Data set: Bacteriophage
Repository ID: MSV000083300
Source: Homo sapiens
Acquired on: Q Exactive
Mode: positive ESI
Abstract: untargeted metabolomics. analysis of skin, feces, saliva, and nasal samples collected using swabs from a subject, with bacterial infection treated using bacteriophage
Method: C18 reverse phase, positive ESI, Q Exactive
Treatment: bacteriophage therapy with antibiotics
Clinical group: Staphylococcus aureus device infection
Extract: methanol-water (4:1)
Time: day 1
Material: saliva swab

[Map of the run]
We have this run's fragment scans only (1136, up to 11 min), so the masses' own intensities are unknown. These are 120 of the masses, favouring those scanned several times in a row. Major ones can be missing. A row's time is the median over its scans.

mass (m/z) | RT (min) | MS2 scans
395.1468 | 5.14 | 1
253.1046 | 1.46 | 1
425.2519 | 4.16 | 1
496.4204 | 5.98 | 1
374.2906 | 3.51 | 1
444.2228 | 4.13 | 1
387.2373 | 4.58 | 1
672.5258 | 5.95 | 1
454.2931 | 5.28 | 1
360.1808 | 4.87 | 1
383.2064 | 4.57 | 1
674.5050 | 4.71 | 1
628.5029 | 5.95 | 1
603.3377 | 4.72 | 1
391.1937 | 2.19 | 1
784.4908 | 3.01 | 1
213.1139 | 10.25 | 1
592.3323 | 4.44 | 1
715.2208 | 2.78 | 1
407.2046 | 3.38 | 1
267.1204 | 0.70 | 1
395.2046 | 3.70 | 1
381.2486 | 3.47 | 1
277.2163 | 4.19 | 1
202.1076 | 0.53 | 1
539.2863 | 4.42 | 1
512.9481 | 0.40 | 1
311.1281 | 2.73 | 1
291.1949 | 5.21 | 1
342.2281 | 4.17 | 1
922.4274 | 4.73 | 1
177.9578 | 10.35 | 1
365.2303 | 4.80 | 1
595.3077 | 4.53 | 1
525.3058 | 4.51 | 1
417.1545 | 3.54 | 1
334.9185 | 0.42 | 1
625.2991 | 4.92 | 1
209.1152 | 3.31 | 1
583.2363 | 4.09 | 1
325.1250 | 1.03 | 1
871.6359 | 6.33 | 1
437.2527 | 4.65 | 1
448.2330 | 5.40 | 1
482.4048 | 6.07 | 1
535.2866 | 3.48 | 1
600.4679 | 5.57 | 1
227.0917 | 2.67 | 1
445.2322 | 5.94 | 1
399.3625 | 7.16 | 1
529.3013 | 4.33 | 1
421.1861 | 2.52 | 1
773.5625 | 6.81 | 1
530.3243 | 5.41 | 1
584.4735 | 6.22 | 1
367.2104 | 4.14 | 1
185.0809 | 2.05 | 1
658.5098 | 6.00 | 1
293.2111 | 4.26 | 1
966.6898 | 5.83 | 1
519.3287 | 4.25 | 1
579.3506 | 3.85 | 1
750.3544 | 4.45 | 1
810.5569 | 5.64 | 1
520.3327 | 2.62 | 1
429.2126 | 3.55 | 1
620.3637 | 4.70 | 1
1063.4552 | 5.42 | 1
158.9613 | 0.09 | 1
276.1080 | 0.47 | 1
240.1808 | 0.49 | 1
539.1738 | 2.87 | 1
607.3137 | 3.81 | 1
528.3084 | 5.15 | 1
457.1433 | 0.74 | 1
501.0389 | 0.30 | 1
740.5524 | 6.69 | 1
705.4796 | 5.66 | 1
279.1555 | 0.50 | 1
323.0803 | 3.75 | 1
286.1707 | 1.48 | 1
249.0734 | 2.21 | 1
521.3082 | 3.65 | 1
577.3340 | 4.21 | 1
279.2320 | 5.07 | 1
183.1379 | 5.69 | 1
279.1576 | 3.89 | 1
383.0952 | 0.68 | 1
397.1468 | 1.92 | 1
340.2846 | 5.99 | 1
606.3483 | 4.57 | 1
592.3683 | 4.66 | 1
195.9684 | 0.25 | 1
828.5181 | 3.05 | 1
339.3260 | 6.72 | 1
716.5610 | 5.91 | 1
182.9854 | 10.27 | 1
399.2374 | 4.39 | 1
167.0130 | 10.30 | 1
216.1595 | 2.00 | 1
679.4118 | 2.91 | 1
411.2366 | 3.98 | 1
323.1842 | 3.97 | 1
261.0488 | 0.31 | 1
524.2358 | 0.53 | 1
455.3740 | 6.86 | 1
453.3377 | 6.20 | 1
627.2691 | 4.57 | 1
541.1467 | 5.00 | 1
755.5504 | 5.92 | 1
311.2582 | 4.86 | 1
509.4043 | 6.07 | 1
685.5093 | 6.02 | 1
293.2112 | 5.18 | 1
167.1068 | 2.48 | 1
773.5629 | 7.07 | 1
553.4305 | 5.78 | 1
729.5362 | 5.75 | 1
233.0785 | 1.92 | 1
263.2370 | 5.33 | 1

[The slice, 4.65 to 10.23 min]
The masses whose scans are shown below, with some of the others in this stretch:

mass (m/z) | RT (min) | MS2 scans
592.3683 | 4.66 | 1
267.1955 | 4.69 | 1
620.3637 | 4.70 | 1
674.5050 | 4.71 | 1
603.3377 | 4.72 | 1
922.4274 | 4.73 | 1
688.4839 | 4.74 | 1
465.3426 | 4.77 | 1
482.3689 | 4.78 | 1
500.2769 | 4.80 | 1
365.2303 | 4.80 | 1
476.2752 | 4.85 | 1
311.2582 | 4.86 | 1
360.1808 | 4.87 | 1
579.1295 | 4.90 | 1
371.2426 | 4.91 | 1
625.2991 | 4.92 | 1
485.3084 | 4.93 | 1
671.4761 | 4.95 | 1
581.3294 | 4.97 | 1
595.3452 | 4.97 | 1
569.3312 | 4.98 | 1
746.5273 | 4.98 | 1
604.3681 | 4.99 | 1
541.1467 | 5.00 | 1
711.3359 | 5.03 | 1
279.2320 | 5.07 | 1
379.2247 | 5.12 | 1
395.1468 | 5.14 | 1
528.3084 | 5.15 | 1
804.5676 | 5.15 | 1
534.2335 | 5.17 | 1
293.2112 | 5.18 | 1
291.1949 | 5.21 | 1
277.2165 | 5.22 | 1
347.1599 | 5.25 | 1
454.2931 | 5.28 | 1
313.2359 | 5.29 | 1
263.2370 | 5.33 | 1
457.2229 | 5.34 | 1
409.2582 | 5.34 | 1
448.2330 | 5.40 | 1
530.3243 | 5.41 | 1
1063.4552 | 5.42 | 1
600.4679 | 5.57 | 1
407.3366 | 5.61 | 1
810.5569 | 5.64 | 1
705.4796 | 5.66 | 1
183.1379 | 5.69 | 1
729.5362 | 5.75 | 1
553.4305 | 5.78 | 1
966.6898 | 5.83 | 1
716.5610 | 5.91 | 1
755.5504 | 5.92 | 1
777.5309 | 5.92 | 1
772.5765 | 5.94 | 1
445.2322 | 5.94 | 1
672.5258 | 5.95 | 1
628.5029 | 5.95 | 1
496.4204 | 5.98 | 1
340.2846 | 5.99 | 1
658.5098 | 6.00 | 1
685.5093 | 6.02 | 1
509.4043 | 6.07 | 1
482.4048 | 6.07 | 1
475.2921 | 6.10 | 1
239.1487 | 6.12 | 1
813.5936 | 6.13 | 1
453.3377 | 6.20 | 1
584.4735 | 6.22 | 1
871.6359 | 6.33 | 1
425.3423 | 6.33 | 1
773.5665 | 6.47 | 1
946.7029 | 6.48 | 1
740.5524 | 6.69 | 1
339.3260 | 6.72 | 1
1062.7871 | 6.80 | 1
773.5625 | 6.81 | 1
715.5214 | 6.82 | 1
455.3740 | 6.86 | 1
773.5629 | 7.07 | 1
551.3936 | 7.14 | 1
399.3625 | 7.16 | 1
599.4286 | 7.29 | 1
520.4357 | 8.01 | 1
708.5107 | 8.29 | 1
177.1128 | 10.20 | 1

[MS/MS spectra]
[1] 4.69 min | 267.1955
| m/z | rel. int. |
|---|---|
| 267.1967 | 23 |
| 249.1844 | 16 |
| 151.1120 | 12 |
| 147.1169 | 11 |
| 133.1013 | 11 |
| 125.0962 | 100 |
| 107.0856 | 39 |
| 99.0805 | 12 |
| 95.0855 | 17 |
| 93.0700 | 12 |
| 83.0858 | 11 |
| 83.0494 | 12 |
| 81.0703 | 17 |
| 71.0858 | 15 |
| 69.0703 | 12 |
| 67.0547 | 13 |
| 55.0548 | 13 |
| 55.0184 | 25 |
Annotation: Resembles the [M+H-H2O]+ spectrum of FA 18:3;O2 (m/z 293.2111); the precursor differs by -C2H2. Ion formula C16H27O3+. The formula is firmer than the structure.
Fragment ions: 267.1967 precursor | 249.1844 C16H25O2+ (H2O lost) | 151.1120 C10H15O+ (C6H12O2 lost) | 147.1169 C11H15+ (C5H12O3 lost) | 133.1013 C10H13+ (C6H14O3 lost) | 125.0962 C8H13O+ (C8H14O2 lost) | 107.0856 C8H11+ (C8H16O3 lost) | 99.0805 C6H11O+ (C10H16O2 lost) | 95.0855 C7H11+ (C9H16O3 lost) | 93.0700 C7H9+ (C9H18O3 lost) | 83.0858 C6H11+ (C10H16O3 lost) | 83.0494 C5H7O+ (C11H20O2 lost) | 81.0703 C6H9+ (C10H18O3 lost) | 71.0858 C5H11+ (C11H16O3 lost) | 69.0703 C5H9+ (C11H18O3 lost) | 67.0547 C5H7+ | 55.0548 C4H7+ | 55.0184 C3H3O+

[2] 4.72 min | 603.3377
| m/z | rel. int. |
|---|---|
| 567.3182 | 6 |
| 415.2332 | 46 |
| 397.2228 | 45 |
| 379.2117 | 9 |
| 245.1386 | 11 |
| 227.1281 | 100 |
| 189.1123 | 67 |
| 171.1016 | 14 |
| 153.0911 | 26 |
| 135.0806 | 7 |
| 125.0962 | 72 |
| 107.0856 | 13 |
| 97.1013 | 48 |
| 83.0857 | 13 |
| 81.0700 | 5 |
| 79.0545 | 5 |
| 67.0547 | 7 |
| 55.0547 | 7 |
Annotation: Composition C30H51O12+; not identified further. (p = 0.97).
Fragment ions: 567.3182 C30H47O10+ (2 H2O lost) | 415.2332 C21H35O8+ (C9H16O4 lost) | 397.2228 C21H33O7+ | 379.2117 C21H31O6+ | 245.1386 C12H21O5+ | 227.1281 C12H19O4+ | 189.1123 C9H17O4+ | 171.1016 C9H15O3+ | 153.0911 C9H13O2+ | 135.0806 C9H11O+ | 125.0962 C8H13O+ | 107.0856 C8H11+ | 97.1013 C7H13+ | 83.0857 C6H11+ | 81.0700 C6H9+ | 79.0545 C6H7+ | 67.0547 C5H7+ | 55.0547 C4H7+

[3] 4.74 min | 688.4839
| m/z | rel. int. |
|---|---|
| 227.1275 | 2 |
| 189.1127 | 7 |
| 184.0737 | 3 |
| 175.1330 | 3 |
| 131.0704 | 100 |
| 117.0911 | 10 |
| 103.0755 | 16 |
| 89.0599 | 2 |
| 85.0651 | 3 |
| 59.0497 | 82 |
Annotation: Likely formula C33H66O13 ([M+NH4]+, ion C33H70NO13+). (p = 0.96).
Possible structures for C33H66O13 [M+NH4]+ (probability): CC(O)COC(C)COC(C)COC(C)COC(C)COC(C)COC(C)COC(C)COC(C)COC(C)COC(C)C(=O)O (in silico) 10% | CC(O)COC(C)COC(C)COC(C)COC(C)COC(C)COC(C)COC(C)COC(C)COC(C)COCCC(=O)O 8% | other 82%
Fragment ions: 189.1127 C9H17O4+ | 131.0704 C6H11O3+ | 117.0911 C6H13O2+ | 103.0755 C5H11O2+ | 59.0497 C3H7O+

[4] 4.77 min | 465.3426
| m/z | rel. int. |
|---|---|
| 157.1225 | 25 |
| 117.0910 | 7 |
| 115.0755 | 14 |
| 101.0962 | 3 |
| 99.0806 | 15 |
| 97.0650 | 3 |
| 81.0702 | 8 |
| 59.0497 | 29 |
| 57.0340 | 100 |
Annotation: Composition C24H49O8+; not identified further. (p = 0.99).
Fragment ions: 157.1225 C9H17O2+ | 117.0910 C6H13O2+ | 115.0755 C6H11O2+ | 99.0806 C6H11O+ | 81.0702 C6H9+ | 59.0497 C3H7O+ | 57.0340 C3H5O+

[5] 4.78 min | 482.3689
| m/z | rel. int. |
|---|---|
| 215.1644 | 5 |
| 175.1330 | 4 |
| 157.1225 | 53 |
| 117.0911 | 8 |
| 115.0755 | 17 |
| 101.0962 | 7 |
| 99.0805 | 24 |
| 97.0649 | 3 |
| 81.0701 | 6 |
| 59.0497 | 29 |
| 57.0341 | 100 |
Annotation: Likely formula C24H48O8 ([M+NH4]+, ion C24H52NO8+). (p = 0.88).
Possible structures for C24H48O8 [M+NH4]+ (probability): C=CCOCC(C)OCC(C)OCC(C)OCC(C)OCC(C)OCC(C)OCC(C)O (in silico) 22% | other 78%
Fragment ions: 215.1644 C12H23O3+ | 157.1225 C9H17O2+ | 117.0911 C6H13O2+ | 115.0755 C6H11O2+ | 101.0962 C6H13O+ | 99.0805 C6H11O+ | 81.0701 C6H9+ | 59.0497 C3H7O+ | 57.0341 C3H5O+

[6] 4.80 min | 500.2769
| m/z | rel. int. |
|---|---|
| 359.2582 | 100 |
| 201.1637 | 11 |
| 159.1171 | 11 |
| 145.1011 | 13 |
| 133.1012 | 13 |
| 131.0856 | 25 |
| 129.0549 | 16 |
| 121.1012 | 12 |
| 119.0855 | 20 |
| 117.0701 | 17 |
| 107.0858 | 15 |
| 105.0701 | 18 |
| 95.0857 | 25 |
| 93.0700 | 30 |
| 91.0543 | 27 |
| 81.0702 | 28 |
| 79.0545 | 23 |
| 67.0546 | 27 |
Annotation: Fragments are those of a lysophosphatidylethanolamine. Mass fits LPE 20:5, C25H42NO7P, as [M+H]+.
Fragment ions: 359.2582 C23H35O3+ (C2H8NO4P lost) | 201.1637 C15H21+ | 159.1171 C12H15+ | 145.1011 C11H13+ | 133.1012 C10H13+ | 131.0856 C10H11+ | 129.0549 C6H9O3+ | 121.1012 C9H13+ | 119.0855 C9H11+ | 117.0701 C9H9+ | 107.0858 C8H11+ | 105.0701 C8H9+ | 95.0857 C7H11+ | 93.0700 C7H9+ | 91.0543 C7H7+ | 81.0702 C6H9+ | 79.0545 C6H7+ | 67.0546 C5H7+

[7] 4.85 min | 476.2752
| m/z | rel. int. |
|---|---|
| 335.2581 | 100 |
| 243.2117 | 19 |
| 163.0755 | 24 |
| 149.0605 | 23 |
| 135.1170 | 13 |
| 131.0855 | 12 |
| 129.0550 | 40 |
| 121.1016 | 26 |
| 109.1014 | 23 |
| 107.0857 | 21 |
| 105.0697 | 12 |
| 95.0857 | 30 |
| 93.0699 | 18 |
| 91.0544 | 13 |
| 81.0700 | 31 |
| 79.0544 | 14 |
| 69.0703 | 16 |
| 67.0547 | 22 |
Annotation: Composition C23H43NO7P+; not identified further. (p = 1.00). Likely class: Glycerophospholipids.
Fragment ions: 335.2581 C21H35O3+ (C2H8NO4P lost) | 243.2117 C18H27+ | 163.0755 C10H11O2+ | 149.0605 C9H9O2+ | 135.1170 C10H15+ | 131.0855 C10H11+ | 129.0550 C6H9O3+ | 121.1016 C9H13+ | 109.1014 C8H13+ | 107.0857 C8H11+ | 105.0697 C8H9+ | 95.0857 C7H11+ | 93.0699 C7H9+ | 91.0544 C7H7+ | 81.0700 C6H9+ | 79.0544 C6H7+ | 69.0703 C5H9+ | 67.0547 C5H7+

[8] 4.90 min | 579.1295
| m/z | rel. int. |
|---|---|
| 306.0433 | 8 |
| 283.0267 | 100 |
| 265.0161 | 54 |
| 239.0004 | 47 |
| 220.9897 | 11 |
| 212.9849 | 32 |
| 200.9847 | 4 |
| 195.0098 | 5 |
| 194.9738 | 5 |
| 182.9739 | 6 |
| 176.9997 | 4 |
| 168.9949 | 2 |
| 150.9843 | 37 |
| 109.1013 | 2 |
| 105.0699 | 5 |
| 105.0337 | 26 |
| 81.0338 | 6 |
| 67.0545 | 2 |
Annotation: Fragments with one fitting formula: 105.0699 C8H9+, 81.0338 C5H5O+.

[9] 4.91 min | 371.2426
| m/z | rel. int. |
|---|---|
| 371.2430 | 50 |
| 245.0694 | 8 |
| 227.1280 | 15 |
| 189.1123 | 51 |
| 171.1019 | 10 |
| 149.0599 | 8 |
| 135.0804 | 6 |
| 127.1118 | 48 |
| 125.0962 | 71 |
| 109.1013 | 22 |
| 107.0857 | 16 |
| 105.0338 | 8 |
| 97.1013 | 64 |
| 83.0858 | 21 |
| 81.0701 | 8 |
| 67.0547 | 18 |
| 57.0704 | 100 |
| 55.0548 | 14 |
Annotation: Tentative composition C20H35O6+. (p = 0.88).
Fragment ions: 371.2430 precursor | 227.1280 C12H19O4+ (C8H16O2 lost) | 189.1123 C9H17O4+ (C11H18O2 lost) | 171.1019 C9H15O3+ | 149.0599 C9H9O2+ | 135.0804 C9H11O+ | 127.1118 C8H15O+ | 125.0962 C8H13O+ | 109.1013 C8H13+ | 107.0857 C8H11+ | 105.0338 C7H5O+ | 97.1013 C7H13+ | 83.0858 C6H11+ | 81.0701 C6H9+ | 67.0547 C5H7+ | 57.0704 C4H9+ | 55.0548 C4H7+

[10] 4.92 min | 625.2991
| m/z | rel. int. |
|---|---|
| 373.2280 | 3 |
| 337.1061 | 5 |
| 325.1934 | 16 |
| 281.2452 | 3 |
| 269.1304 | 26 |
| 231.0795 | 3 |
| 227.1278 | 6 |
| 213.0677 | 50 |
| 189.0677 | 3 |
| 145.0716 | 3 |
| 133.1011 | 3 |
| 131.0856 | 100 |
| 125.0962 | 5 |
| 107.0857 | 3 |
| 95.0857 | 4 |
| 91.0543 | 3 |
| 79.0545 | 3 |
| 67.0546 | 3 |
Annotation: Tentative composition C30H50KO11+.
Fragment ions: 337.1061 C15H22KO6+ | 325.1934 C20H30KO+ | 269.1304 C16H22KO+ | 227.1278 C12H19O4+ | 213.0677 C12H14KO+ | 131.0856 C10H11+ | 125.0962 C8H13O+

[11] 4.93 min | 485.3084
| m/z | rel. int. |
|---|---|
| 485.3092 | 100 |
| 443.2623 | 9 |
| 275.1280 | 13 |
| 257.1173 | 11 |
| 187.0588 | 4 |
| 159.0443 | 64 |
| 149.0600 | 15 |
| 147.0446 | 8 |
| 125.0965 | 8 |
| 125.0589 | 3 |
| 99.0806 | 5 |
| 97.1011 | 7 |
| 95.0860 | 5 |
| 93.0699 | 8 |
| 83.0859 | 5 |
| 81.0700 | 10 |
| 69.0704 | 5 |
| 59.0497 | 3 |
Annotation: Tentative composition C24H46NaO8+. Another ion of the same compound would help confirm this. (p = 0.68).
Fragment ions: 485.3092 precursor | 443.2623 C21H40NaO8+ (C3H6 lost) | 187.0588 C6H12NaO5+ | 159.0443 C10H7O2+ | 149.0600 C9H9O2+ | 147.0446 C9H7O2+ | 125.0965 C8H13O+ | 125.0589 C7H9O2+ | 99.0806 C6H11O+ | 97.1011 C7H13+ | 95.0860 C7H11+ | 93.0699 C7H9+ | 83.0859 C6H11+ | 81.0700 C6H9+ | 69.0704 C5H9+ | 59.0497 C3H7O+

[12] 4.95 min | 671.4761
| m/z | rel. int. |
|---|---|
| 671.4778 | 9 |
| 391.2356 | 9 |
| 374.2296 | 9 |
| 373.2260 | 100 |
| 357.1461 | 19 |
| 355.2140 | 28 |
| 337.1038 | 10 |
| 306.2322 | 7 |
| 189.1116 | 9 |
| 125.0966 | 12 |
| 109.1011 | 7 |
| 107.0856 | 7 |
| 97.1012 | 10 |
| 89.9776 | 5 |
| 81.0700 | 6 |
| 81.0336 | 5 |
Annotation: Fragments with one fitting formula: 125.0966 C8H13O+, 109.1011 C8H13+, 107.0856 C8H11+, 97.1012 C7H13+, 81.0700 C6H9+.

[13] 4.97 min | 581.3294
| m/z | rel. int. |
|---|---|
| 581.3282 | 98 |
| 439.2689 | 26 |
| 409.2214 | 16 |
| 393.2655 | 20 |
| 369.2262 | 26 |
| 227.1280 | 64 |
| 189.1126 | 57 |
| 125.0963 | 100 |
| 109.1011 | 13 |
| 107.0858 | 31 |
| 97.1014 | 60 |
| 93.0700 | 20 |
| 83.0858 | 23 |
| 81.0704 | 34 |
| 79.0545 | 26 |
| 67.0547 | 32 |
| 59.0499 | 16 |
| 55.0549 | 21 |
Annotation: Fragments with one fitting formula: 125.0963 C8H13O+, 109.1011 C8H13+, 107.0858 C8H11+, 97.1014 C7H13+, 93.0700 C7H9+, 83.0858 C6H11+, 81.0704 C6H9+, 79.0545 C6H7+, 67.0547 C5H7+.

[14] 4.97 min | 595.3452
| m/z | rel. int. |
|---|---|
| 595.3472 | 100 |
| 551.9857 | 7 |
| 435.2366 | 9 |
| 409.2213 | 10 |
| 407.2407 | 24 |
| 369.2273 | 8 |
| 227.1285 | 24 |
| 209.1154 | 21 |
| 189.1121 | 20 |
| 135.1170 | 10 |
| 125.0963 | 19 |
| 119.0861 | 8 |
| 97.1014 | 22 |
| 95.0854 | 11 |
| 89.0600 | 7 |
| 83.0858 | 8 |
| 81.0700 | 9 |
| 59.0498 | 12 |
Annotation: Fragments with one fitting formula: 135.1170 C10H15+, 125.0963 C8H13O+, 119.0861 C9H11+, 97.1014 C7H13+, 95.0854 C7H11+, 89.0600 C4H9O2+, 83.0858 C6H11+, 81.0700 C6H9+, 59.0498 C3H7O+. Commonly read as 89.0600 (polyethylene glycol unit), though other structures fit. Tentative formulas, best first: C30H52NaO10+, score 0.27.

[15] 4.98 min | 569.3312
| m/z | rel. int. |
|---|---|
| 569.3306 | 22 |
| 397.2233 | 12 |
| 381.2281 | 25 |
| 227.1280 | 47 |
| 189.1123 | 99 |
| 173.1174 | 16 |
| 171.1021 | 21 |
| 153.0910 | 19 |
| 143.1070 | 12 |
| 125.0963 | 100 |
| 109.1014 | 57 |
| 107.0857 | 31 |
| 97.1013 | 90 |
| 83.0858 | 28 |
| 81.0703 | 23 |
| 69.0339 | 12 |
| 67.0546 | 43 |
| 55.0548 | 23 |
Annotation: Fragments with one fitting formula: 173.1174 C9H17O3+, 171.1021 C9H15O3+, 143.1070 C8H15O2+, 125.0963 C8H13O+, 109.1014 C8H13+, 107.0857 C8H11+, 97.1013 C7H13+, 83.0858 C6H11+, 81.0703 C6H9+, 69.0339 C4H5O+, 67.0546 C5H7+. Tentative formulas, best first: C30H49O10+, score 0.37.

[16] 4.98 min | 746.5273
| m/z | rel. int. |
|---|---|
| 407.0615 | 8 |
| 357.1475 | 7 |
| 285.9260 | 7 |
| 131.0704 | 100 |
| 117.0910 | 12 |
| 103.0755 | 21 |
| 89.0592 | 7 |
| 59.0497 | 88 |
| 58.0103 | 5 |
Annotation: Likely formula C36H72O14 ([M+NH4]+, ion C36H76NO14+). (p = 0.93).
Possible structures for C36H72O14 [M+NH4]+ (probability): CC(O)COC(C)COC(C)COC(C)COC(C)COC(C)COC(C)COC(C)COC(C)COC(C)COC(C)COCCC(=O)O 16% | other 84%
Fragment ions: 131.0704 C6H11O3+ | 117.0910 C6H13O2+ | 103.0755 C5H11O2+ | 89.0592 C4H9O2+ | 59.0497 C3H7O+

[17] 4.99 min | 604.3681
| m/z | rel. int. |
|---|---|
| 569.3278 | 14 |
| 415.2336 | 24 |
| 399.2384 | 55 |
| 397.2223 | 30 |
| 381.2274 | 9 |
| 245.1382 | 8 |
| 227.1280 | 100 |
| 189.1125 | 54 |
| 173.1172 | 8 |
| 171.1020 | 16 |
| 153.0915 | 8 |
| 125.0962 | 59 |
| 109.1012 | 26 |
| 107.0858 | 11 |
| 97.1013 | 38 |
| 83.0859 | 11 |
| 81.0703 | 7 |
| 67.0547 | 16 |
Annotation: Tentative composition C30H54NO11+.
Fragment ions: 415.2336 C21H35O8+ (C9H19NO3 lost) | 399.2384 C21H35O7+ | 397.2223 C21H33O7+ | 381.2274 C21H33O6+ | 245.1382 C12H21O5+ | 227.1280 C12H19O4+ | 189.1125 C9H17O4+ | 173.1172 C9H17O3+ | 171.1020 C9H15O3+ | 153.0915 C9H13O2+ | 125.0962 C8H13O+ | 109.1012 C8H13+ | 107.0858 C8H11+ | 97.1013 C7H13+ | 83.0859 C6H11+ | 81.0703 C6H9+ | 67.0547 C5H7+

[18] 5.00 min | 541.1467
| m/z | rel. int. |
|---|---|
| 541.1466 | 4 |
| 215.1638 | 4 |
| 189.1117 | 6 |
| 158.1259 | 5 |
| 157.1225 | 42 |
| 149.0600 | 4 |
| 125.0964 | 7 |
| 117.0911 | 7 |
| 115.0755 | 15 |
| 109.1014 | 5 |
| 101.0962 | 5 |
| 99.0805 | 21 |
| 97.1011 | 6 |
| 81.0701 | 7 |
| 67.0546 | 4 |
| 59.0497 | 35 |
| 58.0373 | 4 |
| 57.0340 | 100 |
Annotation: Fragments with one fitting formula: 157.1225 C9H17O2+, 125.0964 C8H13O+, 117.0911 C6H13O2+, 115.0755 C6H11O2+, 109.1014 C8H13+, 101.0962 C6H13O+, 99.0805 C6H11O+, 97.1011 C7H13+, 81.0701 C6H9+, 59.0497 C3H7O+, 57.0340 C3H5O+. Tentative formulas, best first: C24H30O12P+, score 0.20; C29H26NaO9+, score 0.13.

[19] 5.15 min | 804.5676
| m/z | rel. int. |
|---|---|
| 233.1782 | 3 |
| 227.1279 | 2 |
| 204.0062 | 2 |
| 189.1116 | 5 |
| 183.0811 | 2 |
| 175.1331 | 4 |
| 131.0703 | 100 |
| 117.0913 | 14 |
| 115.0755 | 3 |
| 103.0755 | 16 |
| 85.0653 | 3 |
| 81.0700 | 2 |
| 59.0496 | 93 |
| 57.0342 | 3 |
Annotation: Tentative composition C39H82NO15+. (p = 0.69).
Possible structures for C39H78O15 [M+NH4]+ (probability): CC(O)COC(C)COC(C)COC(C)COC(C)COC(C)COC(C)COC(C)COC(C)COC(C)COC(C)COC(C)COC(C)C(=O)O (in silico) 11% | CC(O)COC(C)COC(C)COC(C)COC(C)COC(C)COC(C)COC(C)COC(C)COC(C)COC(C)COC(C)COCCC(=O)O 6% | other 83%
Fragment ions: 189.1116 C9H17O4+ | 175.1331 C9H19O3+ | 131.0703 C6H11O3+ | 117.0913 C6H13O2+ | 103.0755 C5H11O2+ | 59.0496 C3H7O+

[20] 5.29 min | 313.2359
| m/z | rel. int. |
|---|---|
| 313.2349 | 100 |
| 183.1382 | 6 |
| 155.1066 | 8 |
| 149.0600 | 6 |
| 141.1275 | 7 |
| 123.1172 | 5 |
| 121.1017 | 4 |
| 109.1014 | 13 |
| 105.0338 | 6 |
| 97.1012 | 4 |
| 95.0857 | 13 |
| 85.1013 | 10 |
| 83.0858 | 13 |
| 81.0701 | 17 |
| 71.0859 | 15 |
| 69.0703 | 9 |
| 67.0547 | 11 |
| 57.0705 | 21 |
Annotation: Fragments with one fitting formula: 155.1066 C9H15O2+, 141.1275 C9H17O+, 123.1172 C9H15+, 121.1017 C9H13+, 109.1014 C8H13+, 97.1012 C7H13+, 95.0857 C7H11+, 85.1013 C6H13+, 83.0858 C6H11+, 81.0701 C6H9+, 71.0859 C5H11+, 69.0703 C5H9+, 67.0547 C5H7+.

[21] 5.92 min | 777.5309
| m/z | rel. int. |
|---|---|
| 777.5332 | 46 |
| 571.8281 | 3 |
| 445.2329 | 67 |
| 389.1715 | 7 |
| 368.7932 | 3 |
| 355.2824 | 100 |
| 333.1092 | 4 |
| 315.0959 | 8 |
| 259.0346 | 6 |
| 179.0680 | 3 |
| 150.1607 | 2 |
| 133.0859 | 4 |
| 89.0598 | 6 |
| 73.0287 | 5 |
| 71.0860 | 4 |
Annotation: Likely formula C39H78O13 ([M+Na]+, ion C39H78NaO13+). Another ion of the same compound would help confirm this. (p = 0.70).
Fragment ions: 777.5332 precursor | 355.2824 C19H40NaO4+ | 89.0598 C4H9O2+ | 73.0287 C3H5O2+ | 71.0860 C5H11+

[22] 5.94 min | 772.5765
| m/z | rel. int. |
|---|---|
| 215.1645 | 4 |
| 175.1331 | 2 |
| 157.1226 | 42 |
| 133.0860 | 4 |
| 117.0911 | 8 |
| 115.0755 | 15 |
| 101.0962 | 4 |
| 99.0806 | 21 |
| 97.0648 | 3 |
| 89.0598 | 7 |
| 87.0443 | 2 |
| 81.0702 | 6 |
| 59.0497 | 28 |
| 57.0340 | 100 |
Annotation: Elutes with scan 21, and together they fit one molecule, C39H78O13, as [M+Na]+ there and [M+NH4]+ here. The ion is then C39H82NO13+.
Possible structures for C39H78O13 [M+NH4]+ (probability): C=CCOCC(C)OCC(C)OCC(C)OCC(C)OCC(C)OCC(C)OCC(C)OCC(C)OCC(C)OCC(C)OCC(C)OCC(C)O (in silico) 13% | C=CCOC(C)COC(C)COC(C)COC(C)COC(C)COC(C)COC(C)COC(C)COC(C)COC(C)COC(C)COC(C)CO (in silico) 6% | other 81%
Fragment ions: 215.1645 C12H23O3+ | 157.1226 C9H17O2+ | 117.0911 C6H13O2+ | 115.0755 C6H11O2+ | 101.0962 C6H13O+ | 99.0806 C6H11O+ | 89.0598 C4H9O2+ | 81.0702 C6H9+ | 59.0497 C3H7O+ | 57.0340 C3H5O+

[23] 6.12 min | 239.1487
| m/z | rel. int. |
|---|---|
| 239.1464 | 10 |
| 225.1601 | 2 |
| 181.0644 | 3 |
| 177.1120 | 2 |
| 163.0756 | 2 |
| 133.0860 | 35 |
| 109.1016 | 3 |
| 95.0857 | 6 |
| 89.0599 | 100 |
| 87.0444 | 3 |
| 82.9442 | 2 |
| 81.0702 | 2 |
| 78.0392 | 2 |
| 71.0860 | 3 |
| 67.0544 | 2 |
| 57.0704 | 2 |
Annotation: Likely pentaethylene glycol, OCCOCCOCCOCCOCCO (C10H22O6, [M+H]+). (p = 0.71).
Possible structures for C10H22O6 [M+H]+ (probability): pentaethylene glycol, OCCOCCOCCOCCOCCO 71% | other 29%
Fragment ions: 239.1464 precursor | 133.0860 C6H13O3+ from *CCOCCOCCO | 95.0857 C7H11+ | 89.0599 C4H9O2+ from *CCOCCO

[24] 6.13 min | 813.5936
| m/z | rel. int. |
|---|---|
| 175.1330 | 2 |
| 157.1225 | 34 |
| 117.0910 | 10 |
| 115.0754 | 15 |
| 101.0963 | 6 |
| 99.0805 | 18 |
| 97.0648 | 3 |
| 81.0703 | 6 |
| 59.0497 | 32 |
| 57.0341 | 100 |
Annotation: Tentative composition C42H85O14+. (p = 0.77).
Possible structures (probability): C=CCOCC(C)OCC(C)OCC(C)OCC(C)OCC(C)OCC(C)O as [2M+H]+ 12% | CC(O)COC(C)COC(C)COC(C)COC(C)COC(C)COC(C)COC(C)COC(C)COC(C)COC(C)COC(C)COC(C)COC(C)CO as [M+H-H2O]+ 11% | C=CCOC(C)COC(C)COC(C)COC(C)COC(C)COC(C)COC(C)COC(C)COC(C)COC(C)COC(C)COC(C)COC(C)CO as [M+H]+ (in silico) 6% | C=CCOCC(C)OCC(C)OCC(C)OCC(C)OCC(C)OCC(C)OCC(C)OCC(C)OCC(C)OCC(C)OCC(C)OCC(C)OCC(C)O as [M+H]+ (in silico) 5% | other 66%
Fragment ions: 157.1225 C9H17O2+ | 117.0910 C6H13O2+ | 115.0754 C6H11O2+ | 101.0963 C6H13O+ | 99.0805 C6H11O+ | 81.0703 C6H9+ | 59.0497 C3H7O+ | 57.0341 C3H5O+

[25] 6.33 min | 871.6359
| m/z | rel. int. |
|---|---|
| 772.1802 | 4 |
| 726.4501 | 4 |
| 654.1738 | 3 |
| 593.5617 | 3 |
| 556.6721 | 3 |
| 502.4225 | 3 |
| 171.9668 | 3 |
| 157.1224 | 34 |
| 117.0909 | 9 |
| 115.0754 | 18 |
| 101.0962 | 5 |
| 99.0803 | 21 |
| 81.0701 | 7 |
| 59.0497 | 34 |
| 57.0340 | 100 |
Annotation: Fragments with one fitting formula: 157.1224 C9H17O2+, 117.0909 C6H13O2+, 115.0754 C6H11O2+, 101.0962 C6H13O+, 99.0803 C6H11O+, 81.0701 C6H9+, 59.0497 C3H7O+, 57.0340 C3H5O+.

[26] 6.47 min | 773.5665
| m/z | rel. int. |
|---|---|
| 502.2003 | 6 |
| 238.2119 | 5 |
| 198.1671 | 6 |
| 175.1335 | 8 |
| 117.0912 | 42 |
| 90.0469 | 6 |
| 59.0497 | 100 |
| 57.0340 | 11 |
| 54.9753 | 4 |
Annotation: [M+H]+ of C39H80O14; a weak lead is CC(O)COC(C)COC(C)COC(C)COC(C)COC(C)COC(C)COC(C)COC(C)COC(C)COC(C)COC(C)COC(C)CO or something close to it. (p = 0.52). Likely class: Organooxygen compounds.
Possible structures for C39H80O14 [M+H]+ (probability): CC(O)COC(C)COC(C)COC(C)COC(C)COC(C)COC(C)COC(C)COC(C)COC(C)COC(C)COC(C)COC(C)CO 44% | other 56%
Fragment ions: 175.1335 C9H19O3+ | 117.0912 C6H13O2+ | 59.0497 C3H7O+ | 57.0340 C3H5O+

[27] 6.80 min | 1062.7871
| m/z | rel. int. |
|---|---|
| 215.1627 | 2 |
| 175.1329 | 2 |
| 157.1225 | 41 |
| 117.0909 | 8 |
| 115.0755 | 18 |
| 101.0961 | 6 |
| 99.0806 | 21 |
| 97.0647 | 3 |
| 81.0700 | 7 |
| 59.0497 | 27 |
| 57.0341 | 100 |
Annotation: Fragments with one fitting formula: 157.1225 C9H17O2+, 117.0909 C6H13O2+, 115.0755 C6H11O2+, 101.0961 C6H13O+, 99.0806 C6H11O+, 81.0700 C6H9+, 59.0497 C3H7O+, 57.0341 C3H5O+.

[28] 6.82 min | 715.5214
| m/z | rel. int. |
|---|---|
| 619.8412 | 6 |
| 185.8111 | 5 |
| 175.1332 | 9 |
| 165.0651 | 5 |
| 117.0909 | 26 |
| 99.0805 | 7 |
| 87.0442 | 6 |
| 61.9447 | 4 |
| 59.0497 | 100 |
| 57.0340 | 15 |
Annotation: [M+H]+ of C36H74O13; best candidate, uncertain: PPG (12), CC(O)COC(C)COC(C)COC(C)COC(C)COC(C)COC(C)COC(C)COC(C)COC(C)COC(C)COC(C)CO. (p = 0.69). Likely class: Organooxygen compounds.
Possible structures for C36H74O13 [M+H]+ (probability): PPG (12), CC(O)COC(C)COC(C)COC(C)COC(C)COC(C)COC(C)COC(C)COC(C)COC(C)COC(C)COC(C)CO 69% | other 31%
Fragment ions: 175.1332 C9H19O3+ | 117.0909 C6H13O2+ | 99.0805 C6H11O+ | 87.0442 C4H7O2+ | 59.0497 C3H7O+ | 57.0340 C3H5O+

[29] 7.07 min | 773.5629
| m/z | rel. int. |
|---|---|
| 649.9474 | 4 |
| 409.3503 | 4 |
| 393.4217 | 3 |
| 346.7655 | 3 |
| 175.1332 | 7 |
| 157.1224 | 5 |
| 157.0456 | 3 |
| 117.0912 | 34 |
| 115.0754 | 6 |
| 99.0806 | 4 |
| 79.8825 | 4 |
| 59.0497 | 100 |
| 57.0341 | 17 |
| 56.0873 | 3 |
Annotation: [M+H]+ of C39H80O14; a weak lead is CC(O)COC(C)COC(C)COC(C)COC(C)COC(C)COC(C)COC(C)COC(C)COC(C)COC(C)COC(C)COC(C)CO or something close to it. (p = 0.52). Likely class: Organooxygen compounds.
Possible structures for C39H80O14 [M+H]+ (probability): CC(O)COC(C)COC(C)COC(C)COC(C)COC(C)COC(C)COC(C)COC(C)COC(C)COC(C)COC(C)COC(C)CO 44% | other 56%
Fragment ions: 175.1332 C9H19O3+ | 157.1224 C9H17O2+ | 117.0912 C6H13O2+ | 115.0754 C6H11O2+ | 59.0497 C3H7O+ | 57.0341 C3H5O+

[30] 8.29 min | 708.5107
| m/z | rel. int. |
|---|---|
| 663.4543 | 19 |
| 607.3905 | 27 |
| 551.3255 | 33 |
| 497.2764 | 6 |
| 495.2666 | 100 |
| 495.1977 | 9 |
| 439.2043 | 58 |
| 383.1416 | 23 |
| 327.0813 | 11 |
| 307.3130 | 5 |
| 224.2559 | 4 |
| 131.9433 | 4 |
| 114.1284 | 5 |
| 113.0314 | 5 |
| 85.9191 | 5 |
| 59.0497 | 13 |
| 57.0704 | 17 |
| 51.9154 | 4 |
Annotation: Precursor loses C2H7N to 663.4543. Fragments with one fitting formula: 59.0497 C3H7O+, 57.0704 C4H9+.

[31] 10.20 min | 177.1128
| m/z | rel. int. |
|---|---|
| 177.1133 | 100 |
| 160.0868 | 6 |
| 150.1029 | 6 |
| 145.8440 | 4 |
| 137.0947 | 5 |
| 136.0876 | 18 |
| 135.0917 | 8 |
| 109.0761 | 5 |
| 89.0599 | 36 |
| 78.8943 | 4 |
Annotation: Tentative composition C9H13N4+. This scan alone may not settle the call. (p = 0.64).
Fragment ions: 177.1133 precursor | 160.0868 C9H10N3+ (NH3 lost) | 150.1029 C8H12N3+ (HCN lost) | 137.0947 C7H11N3+• | 136.0876 C7H10N3+ (C2H3N lost) | 135.0917 C8H11N2+ (CH2N2 lost) | 109.0761 C6H9N2+ (C3H4N2 lost)

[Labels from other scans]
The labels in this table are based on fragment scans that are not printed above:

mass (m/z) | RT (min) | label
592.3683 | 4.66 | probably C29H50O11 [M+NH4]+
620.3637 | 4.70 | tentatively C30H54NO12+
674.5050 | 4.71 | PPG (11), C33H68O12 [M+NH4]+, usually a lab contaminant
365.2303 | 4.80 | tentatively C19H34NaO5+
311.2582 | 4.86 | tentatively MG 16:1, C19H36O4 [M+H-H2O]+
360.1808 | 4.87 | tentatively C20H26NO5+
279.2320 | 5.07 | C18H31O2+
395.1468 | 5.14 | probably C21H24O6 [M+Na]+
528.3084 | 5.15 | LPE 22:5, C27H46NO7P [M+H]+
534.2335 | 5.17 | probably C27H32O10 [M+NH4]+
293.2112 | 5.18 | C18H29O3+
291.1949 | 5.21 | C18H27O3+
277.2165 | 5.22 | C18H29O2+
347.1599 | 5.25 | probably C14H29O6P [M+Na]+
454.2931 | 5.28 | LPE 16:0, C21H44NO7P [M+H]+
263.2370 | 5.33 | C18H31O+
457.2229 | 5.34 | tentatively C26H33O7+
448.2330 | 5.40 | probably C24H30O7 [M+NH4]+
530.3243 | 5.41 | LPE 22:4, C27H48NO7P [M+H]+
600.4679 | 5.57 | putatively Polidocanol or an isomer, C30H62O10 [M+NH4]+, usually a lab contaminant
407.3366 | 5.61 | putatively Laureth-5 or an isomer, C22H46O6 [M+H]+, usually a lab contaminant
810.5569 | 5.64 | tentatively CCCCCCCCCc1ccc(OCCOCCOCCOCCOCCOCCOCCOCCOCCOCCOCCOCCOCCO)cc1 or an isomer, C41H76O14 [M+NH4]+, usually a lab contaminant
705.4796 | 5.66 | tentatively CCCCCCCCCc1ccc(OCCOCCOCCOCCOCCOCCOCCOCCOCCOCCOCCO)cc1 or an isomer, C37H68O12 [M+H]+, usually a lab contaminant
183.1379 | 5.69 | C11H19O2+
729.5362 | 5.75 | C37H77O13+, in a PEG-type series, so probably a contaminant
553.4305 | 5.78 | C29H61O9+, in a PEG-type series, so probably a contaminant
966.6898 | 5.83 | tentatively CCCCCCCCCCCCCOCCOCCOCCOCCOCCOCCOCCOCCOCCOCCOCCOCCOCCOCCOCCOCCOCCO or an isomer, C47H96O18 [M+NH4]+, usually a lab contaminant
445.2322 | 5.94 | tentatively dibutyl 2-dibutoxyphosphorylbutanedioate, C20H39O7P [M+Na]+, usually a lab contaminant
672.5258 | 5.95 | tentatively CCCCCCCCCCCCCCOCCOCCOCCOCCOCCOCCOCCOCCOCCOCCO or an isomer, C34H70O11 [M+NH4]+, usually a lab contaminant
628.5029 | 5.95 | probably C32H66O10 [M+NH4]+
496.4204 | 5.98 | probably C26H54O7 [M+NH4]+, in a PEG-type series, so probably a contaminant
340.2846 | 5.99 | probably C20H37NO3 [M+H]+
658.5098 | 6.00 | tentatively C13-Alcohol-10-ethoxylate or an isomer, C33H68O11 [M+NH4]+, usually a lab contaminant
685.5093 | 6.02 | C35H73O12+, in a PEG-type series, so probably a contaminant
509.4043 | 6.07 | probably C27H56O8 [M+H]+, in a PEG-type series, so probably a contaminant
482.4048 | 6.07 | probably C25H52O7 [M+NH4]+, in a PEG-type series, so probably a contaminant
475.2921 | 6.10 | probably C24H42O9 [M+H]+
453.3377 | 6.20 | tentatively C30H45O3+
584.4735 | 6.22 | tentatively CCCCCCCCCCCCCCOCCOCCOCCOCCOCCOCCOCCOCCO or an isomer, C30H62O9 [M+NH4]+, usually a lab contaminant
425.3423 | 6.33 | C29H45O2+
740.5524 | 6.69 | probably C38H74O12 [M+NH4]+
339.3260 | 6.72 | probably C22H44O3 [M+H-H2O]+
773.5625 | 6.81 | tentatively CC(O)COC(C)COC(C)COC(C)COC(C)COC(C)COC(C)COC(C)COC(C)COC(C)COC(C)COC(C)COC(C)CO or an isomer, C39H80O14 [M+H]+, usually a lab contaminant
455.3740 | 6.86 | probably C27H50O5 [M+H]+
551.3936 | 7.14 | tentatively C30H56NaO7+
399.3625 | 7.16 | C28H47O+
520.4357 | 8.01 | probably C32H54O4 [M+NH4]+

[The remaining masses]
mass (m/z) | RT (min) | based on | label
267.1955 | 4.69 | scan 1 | C16H27O3+
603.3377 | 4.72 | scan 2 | C30H51O12+
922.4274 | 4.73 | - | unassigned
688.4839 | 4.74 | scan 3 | probably C33H66O13 [M+NH4]+
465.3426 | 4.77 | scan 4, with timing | probably [M+H]+ of the molecule that gives 482.3689 (C24H48O8)
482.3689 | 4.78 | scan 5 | probably C24H48O8 [M+NH4]+
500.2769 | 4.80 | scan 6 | LPE 20:5, C25H42NO7P [M+H]+
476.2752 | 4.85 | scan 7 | C23H43NO7P+
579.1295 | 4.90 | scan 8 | unassigned
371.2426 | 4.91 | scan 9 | tentatively C20H35O6+
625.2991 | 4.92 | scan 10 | tentatively C30H50KO11+
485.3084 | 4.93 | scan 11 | tentatively C24H46NaO8+
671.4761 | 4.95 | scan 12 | unassigned
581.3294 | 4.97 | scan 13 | unassigned
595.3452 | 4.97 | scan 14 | unassigned
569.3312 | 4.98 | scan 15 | unassigned
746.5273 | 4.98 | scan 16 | probably C36H72O14 [M+NH4]+
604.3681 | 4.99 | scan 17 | tentatively C30H54NO11+
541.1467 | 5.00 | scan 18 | unassigned
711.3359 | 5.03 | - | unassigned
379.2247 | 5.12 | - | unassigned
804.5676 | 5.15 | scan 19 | tentatively C39H82NO15+
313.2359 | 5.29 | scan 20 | unassigned
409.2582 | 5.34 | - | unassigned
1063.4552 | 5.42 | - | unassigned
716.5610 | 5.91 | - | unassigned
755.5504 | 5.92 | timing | probably [M+H]+ of the molecule that gives 772.5765 (C39H78O13)
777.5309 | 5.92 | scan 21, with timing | probably [M+Na]+ of the molecule that gives 772.5765 (C39H78O13)
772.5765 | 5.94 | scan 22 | probably C39H78O13 [M+NH4]+
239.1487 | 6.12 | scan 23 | likely pentaethylene glycol, C10H22O6 [M+H]+, usually a lab contaminant
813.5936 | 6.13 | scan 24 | tentatively C42H85O14+
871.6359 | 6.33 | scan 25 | unassigned
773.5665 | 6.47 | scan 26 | tentatively CC(O)COC(C)COC(C)COC(C)COC(C)COC(C)COC(C)COC(C)COC(C)COC(C)COC(C)COC(C)COC(C)CO or an isomer, C39H80O14 [M+H]+, usually a lab contaminant
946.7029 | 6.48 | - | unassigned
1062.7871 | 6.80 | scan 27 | unassigned
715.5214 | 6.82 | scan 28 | tentatively PPG (12), C36H74O13 [M+H]+, usually a lab contaminant
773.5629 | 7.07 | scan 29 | tentatively CC(O)COC(C)COC(C)COC(C)COC(C)COC(C)COC(C)COC(C)COC(C)COC(C)COC(C)COC(C)COC(C)CO or an isomer, C39H80O14 [M+H]+, usually a lab contaminant
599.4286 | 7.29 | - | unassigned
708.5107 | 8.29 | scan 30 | unassigned
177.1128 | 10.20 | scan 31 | tentatively C9H13N4+

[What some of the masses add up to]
- At 4.78 min, 2 masses probably come from one molecule, C24H48O8: 482.3689 [M+NH4]+ and 465.3426 [M+H]+.
- At 5.94 min, 3 masses probably come from one molecule, C39H78O13: 772.5765 [M+NH4]+, 755.5504 [M+H]+ and 777.5309 [M+Na]+.